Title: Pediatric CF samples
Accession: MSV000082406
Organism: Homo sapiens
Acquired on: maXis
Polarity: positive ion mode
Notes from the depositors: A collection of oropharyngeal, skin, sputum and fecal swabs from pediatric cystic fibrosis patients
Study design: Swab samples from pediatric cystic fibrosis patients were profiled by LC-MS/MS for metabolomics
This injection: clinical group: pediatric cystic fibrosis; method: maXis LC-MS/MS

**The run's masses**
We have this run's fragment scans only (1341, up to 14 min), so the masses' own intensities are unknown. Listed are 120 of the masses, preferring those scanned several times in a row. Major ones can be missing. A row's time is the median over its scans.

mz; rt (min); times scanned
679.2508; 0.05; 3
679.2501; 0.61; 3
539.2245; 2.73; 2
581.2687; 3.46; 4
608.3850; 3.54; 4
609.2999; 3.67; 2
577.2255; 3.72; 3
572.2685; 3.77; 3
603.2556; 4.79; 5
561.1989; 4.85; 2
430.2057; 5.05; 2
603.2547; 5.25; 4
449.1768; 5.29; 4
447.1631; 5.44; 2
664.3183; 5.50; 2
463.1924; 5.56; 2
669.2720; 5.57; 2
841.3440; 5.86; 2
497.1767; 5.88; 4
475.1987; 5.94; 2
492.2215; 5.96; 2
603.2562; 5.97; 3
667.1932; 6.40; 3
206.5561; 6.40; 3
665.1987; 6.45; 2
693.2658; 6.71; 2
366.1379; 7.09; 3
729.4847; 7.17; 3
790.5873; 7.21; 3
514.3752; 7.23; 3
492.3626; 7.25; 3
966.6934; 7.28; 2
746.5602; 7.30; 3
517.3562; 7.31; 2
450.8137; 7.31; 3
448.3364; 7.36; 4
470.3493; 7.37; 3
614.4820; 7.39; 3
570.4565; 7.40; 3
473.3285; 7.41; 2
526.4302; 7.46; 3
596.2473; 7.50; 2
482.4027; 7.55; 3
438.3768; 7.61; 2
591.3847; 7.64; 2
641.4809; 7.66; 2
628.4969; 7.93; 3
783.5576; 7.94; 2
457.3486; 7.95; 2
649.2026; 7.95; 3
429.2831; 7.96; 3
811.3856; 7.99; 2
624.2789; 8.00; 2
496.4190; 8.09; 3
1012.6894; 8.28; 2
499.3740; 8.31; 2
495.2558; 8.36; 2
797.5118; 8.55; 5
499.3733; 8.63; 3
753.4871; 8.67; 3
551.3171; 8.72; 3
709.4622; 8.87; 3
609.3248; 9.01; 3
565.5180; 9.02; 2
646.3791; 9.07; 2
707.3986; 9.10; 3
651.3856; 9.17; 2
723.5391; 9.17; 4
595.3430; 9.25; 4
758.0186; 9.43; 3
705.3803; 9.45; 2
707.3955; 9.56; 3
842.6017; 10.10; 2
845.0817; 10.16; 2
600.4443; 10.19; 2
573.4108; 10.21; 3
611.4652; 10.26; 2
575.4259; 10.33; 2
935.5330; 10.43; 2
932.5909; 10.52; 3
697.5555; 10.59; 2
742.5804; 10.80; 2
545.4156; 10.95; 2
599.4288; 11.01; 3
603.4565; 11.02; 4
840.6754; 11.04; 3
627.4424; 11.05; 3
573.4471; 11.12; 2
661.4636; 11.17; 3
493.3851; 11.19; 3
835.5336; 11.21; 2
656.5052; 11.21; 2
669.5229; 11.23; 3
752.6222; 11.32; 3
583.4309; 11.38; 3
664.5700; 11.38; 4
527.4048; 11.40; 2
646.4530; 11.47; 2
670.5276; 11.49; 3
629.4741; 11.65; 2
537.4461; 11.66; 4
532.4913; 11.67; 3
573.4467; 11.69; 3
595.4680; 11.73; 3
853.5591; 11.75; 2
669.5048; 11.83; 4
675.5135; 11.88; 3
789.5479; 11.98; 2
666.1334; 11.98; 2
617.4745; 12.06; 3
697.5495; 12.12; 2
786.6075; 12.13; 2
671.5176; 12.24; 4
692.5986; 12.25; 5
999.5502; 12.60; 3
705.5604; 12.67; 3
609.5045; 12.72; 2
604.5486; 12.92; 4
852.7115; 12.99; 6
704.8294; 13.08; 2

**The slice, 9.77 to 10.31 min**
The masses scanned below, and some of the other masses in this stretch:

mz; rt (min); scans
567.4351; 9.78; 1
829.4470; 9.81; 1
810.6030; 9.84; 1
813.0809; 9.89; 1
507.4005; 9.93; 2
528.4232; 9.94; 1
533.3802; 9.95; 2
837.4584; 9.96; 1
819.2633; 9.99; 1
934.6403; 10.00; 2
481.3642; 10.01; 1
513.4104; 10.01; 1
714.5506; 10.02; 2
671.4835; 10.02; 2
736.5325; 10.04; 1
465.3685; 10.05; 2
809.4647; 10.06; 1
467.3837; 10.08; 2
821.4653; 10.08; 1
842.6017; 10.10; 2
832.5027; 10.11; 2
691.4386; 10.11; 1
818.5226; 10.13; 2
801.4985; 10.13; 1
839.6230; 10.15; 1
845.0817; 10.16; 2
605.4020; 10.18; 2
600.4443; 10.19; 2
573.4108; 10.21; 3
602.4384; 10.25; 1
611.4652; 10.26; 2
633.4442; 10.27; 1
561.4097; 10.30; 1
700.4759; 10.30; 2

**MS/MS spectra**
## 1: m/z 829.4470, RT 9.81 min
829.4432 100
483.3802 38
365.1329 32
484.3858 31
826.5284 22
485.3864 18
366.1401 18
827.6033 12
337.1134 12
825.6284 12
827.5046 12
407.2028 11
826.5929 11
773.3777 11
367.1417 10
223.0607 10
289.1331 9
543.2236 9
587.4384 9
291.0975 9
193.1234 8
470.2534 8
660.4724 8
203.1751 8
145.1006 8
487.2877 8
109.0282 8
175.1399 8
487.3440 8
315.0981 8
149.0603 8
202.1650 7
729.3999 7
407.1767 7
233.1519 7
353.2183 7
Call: Fragments with one fitting formula: 145.1006 C11H13+, 109.0282 C6H5O2+.

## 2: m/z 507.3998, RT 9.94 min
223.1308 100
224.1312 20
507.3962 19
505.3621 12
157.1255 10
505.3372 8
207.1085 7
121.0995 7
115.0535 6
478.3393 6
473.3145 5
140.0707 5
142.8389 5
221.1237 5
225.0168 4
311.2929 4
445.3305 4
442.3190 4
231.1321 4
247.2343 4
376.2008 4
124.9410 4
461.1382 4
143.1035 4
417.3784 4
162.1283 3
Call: C29H56NaO5+; most likely C29H56O5 as [M+Na]+. No structure assigned. This scan alone may not settle the call.
Annotated peaks:
115.0535: C9H7+
223.1308: C11H20NaO3+
311.2929: C20H39O2+
507.3962: precursor

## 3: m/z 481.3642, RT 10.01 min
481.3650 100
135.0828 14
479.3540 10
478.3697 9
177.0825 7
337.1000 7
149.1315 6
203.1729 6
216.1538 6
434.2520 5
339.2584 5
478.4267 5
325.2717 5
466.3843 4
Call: Best ion formula, uncertain: C30H50NaO3+. Another ion of the same compound would help confirm this.

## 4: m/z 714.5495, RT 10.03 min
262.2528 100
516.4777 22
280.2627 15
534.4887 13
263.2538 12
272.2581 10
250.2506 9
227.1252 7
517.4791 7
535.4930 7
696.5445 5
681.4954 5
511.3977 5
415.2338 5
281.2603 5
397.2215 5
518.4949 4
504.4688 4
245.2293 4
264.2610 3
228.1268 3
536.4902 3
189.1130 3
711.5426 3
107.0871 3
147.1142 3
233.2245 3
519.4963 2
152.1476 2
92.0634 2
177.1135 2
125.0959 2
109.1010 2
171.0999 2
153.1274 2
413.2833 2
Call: Tentatively the lipid HexCer 34:2;O3 (C40H75NO9, [M+H]+).
Annotated peaks:
262.2528: C18H32N+
272.2581: C16H34NO2+
280.2627: C18H34NO+
511.3977: C30H55O6+
516.4777: C34H62NO2+
534.4887: C34H64NO3+

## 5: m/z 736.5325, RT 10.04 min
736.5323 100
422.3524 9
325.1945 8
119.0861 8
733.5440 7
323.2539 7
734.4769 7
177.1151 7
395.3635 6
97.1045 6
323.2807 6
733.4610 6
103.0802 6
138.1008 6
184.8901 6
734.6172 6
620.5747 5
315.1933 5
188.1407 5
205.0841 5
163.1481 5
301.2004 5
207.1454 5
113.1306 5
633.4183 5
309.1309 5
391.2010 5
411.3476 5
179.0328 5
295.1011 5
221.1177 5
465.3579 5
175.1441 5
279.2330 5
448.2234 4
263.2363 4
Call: Comes out with scan 4, and the two masses fit one molecule, C40H75NO9, as [M+H]+ there and [M+Na]+ here. Tentatively the lipid HexCer 34:2;O3 (C40H75NO9, [M+Na]+). Another ion of the same compound would help confirm this.
Annotated peaks:
119.0861: C9H11+
163.1481: C12H19+
177.1151: C11H15NO+•
179.0328: C9H7O4+
188.1407: C11H19NNa+
221.1177: C13H17O3+
263.2363: C18H31O+
295.1011: C11H19O9+
301.2004: C16H29O5+
323.2539: C18H36NaO3+
325.1945: C25H25+
411.3476: C25H47O4+
465.3579: C28H49O5+
736.5323: precursor

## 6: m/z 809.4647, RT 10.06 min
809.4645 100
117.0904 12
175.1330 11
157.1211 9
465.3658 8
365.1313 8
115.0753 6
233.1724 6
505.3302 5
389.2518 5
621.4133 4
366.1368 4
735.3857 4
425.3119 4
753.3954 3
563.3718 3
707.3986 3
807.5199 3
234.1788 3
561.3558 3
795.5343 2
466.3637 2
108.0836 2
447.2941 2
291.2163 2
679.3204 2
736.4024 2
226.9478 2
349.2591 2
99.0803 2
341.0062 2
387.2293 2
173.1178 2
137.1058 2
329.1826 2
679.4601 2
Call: Fragments with one fitting formula: 115.0753 C6H11O2+, 99.0803 C6H11O+.

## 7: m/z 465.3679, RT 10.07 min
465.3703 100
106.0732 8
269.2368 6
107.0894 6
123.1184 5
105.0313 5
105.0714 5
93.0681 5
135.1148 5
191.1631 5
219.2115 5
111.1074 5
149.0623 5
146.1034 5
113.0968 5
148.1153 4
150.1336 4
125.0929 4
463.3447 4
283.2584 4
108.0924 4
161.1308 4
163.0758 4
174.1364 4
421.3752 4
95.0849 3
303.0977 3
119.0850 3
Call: Best ion formula, uncertain: C30H50NaO2+. Another ion of the same compound would help confirm this.

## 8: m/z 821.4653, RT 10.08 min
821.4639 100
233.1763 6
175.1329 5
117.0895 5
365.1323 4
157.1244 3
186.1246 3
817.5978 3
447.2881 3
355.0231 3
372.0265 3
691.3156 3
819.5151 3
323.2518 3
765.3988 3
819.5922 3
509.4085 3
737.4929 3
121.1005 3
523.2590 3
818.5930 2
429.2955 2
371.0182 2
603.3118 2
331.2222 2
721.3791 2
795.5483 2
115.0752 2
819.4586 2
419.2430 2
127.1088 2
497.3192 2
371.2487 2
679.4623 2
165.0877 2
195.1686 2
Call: Best ion formula, uncertain: C42H70NaO14+. This scan alone may not settle the call.

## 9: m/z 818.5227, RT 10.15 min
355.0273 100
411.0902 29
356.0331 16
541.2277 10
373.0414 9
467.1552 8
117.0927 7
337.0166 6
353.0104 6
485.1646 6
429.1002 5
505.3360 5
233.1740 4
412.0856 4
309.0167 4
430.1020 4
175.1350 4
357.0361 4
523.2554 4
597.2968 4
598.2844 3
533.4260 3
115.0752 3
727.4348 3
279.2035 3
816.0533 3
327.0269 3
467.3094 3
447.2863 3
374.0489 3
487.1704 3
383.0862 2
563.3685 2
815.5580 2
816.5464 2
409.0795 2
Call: Best ion formula, uncertain: C42H76NO14+. Another ion of the same compound would help confirm this.
Annotated peaks:
233.1740: C12H25O4+
337.0166: C14H9O10+
355.0273: C14H11O11+
411.0902: C18H19O11+
412.0856: C17H18NO11+
429.1002: C18H21O12+
505.3360: C26H49O9+

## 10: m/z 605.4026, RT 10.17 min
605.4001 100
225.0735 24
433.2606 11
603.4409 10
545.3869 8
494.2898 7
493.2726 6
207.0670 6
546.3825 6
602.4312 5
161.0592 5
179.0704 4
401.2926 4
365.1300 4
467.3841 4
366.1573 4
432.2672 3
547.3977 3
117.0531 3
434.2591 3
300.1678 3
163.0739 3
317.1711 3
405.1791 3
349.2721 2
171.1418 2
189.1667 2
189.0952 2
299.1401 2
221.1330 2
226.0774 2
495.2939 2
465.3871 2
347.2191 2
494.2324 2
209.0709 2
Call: Best ion formula, uncertain: C33H58NaO8+. This scan alone may not settle the call.

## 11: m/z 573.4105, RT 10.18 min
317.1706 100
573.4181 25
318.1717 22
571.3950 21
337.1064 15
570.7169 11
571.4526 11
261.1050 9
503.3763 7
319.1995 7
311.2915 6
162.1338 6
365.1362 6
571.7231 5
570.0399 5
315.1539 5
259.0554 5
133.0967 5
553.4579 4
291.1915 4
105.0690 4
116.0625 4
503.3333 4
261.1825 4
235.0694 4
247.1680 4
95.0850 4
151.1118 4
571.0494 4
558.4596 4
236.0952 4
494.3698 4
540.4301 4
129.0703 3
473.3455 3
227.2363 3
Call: Best ion formula, uncertain: C33H58NaO6+.
Annotated peaks:
105.0690: C8H9+
291.1915: C16H28NaO3+
317.1706: C17H26NaO4+
503.3333: C28H48NaO6+ loss of C5H10

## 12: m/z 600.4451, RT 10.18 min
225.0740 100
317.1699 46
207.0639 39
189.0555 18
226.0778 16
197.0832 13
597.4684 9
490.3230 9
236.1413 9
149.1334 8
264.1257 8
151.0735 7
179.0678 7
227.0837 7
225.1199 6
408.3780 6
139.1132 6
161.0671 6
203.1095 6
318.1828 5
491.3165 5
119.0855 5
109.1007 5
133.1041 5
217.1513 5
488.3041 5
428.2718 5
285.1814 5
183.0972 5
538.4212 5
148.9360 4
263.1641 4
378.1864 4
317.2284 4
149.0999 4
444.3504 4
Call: C33H62NO8+; most likely C33H58O8 as [M+NH4]+. No structure assigned. This scan alone may not settle the call.
Annotated peaks:
109.1007: C8H13+
119.0855: C9H11+
197.0832: C13H11NO+•
207.0639: C11H11O4+
225.0740: C11H13O5+
263.1641: C16H23O3+
318.1828: C22H24NO+

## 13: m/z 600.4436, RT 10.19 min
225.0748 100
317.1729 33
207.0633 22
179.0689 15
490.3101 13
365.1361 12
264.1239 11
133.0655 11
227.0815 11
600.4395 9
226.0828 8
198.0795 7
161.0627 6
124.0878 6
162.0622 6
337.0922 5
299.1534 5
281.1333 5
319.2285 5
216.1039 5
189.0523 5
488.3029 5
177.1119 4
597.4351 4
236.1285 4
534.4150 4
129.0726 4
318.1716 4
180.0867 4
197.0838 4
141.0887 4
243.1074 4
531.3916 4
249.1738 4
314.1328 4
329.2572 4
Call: C33H62NO8+; most likely C33H58O8 as [M+NH4]+. No structure assigned. This scan alone may not settle the call.
Annotated peaks:
179.0689: C10H11O3+
180.0867: C6H14NO5+
225.0748: C11H13O5+
236.1285: C13H18NO3+
317.1729: C19H25O4+
534.4150: C32H56NO5+
600.4395: precursor

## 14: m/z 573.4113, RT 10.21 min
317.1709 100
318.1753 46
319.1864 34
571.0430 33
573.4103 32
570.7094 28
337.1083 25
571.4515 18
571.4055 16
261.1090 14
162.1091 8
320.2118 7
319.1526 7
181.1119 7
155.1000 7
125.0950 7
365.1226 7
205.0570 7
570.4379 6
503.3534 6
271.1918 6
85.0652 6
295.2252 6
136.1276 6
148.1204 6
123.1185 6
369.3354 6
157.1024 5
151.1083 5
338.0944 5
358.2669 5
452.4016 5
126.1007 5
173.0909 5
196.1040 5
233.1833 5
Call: Best ion formula, uncertain: C33H58NaO6+. This scan alone may not settle the call.

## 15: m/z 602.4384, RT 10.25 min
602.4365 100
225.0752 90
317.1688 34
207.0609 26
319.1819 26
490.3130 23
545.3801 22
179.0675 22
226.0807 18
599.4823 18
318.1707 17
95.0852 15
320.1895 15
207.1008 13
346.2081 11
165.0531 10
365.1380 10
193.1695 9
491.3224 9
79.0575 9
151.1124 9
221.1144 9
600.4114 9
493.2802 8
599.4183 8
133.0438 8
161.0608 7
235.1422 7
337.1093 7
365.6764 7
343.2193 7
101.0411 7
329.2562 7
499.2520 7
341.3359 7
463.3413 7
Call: Fragments with one fitting formula: 95.0852 C7H11+.

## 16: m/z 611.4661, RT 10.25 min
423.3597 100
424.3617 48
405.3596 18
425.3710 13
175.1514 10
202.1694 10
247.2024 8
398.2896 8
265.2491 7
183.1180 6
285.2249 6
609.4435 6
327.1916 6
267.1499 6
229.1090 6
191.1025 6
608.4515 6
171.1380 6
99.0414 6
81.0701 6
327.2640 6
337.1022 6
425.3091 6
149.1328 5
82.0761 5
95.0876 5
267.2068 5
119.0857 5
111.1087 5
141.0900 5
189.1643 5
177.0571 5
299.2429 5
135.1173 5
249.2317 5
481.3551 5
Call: Best ion formula, uncertain: C39H63O5+. This scan alone may not settle the call.
Annotated peaks:
81.0701: C6H9+
119.0857: C9H11+
135.1173: C10H15+
141.0900: C8H13O2+
149.1328: C11H17+
171.1380: C10H19O2+
423.3597: C30H47O+

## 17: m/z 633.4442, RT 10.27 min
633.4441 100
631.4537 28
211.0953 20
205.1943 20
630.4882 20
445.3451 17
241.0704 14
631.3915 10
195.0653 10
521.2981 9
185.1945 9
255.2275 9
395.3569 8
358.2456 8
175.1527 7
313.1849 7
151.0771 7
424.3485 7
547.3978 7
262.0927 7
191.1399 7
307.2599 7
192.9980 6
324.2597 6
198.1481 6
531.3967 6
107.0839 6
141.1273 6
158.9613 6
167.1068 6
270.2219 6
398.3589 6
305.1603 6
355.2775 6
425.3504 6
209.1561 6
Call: Best ion formula, uncertain: C39H62NaO5+. Another ion of the same compound would help confirm this.

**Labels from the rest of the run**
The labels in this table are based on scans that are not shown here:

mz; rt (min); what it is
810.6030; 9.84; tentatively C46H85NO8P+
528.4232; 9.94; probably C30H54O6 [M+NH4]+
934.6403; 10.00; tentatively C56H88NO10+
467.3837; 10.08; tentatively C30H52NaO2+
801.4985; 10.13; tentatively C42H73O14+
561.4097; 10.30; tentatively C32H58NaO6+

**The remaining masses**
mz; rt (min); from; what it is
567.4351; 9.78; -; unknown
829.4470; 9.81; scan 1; unknown
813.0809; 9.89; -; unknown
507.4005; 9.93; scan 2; probably C29H56O5 [M+Na]+
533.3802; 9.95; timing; probably [M+Na]+ of the molecule that gives 528.4232 (C30H54O6)
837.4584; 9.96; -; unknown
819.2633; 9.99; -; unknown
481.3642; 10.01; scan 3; tentatively C30H50NaO3+
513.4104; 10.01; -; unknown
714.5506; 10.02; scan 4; tentatively HexCer 34:2;O3, C40H75NO9 [M+H]+
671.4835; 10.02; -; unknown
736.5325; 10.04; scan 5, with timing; probably [M+Na]+ of the molecule that gives 714.5506 (tentatively HexCer 34:2;O3)
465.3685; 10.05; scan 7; tentatively C30H50NaO2+
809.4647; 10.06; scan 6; unknown
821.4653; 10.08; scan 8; tentatively C42H70NaO14+
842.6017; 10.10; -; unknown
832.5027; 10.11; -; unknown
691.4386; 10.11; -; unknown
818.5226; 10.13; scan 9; tentatively C42H76NO14+
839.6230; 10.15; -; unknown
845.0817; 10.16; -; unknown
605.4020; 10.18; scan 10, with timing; probably [M+Na]+ of the molecule that gives 600.4443 (C33H58O8)
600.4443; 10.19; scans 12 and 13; probably C33H58O8 [M+NH4]+
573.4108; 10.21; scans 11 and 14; tentatively C33H58NaO6+
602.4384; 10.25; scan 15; unknown
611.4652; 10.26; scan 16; tentatively C39H63O5+
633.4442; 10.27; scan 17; tentatively C39H62NaO5+
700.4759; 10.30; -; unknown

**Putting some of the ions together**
- At 9.94 min, 2 masses probably come from one molecule, C30H54O6: 528.4232 [M+NH4]+ and 533.3802 [M+Na]+.
- At 10.02 min, 2 masses probably come from one molecule, tentatively HexCer 34:2;O3 (C40H75NO9): 714.5506 [M+H]+ and 736.5325 [M+Na]+.
- At 10.19 min, 2 masses probably come from one molecule, C33H58O8: 600.4443 [M+NH4]+ and 605.4020 [M+Na]+.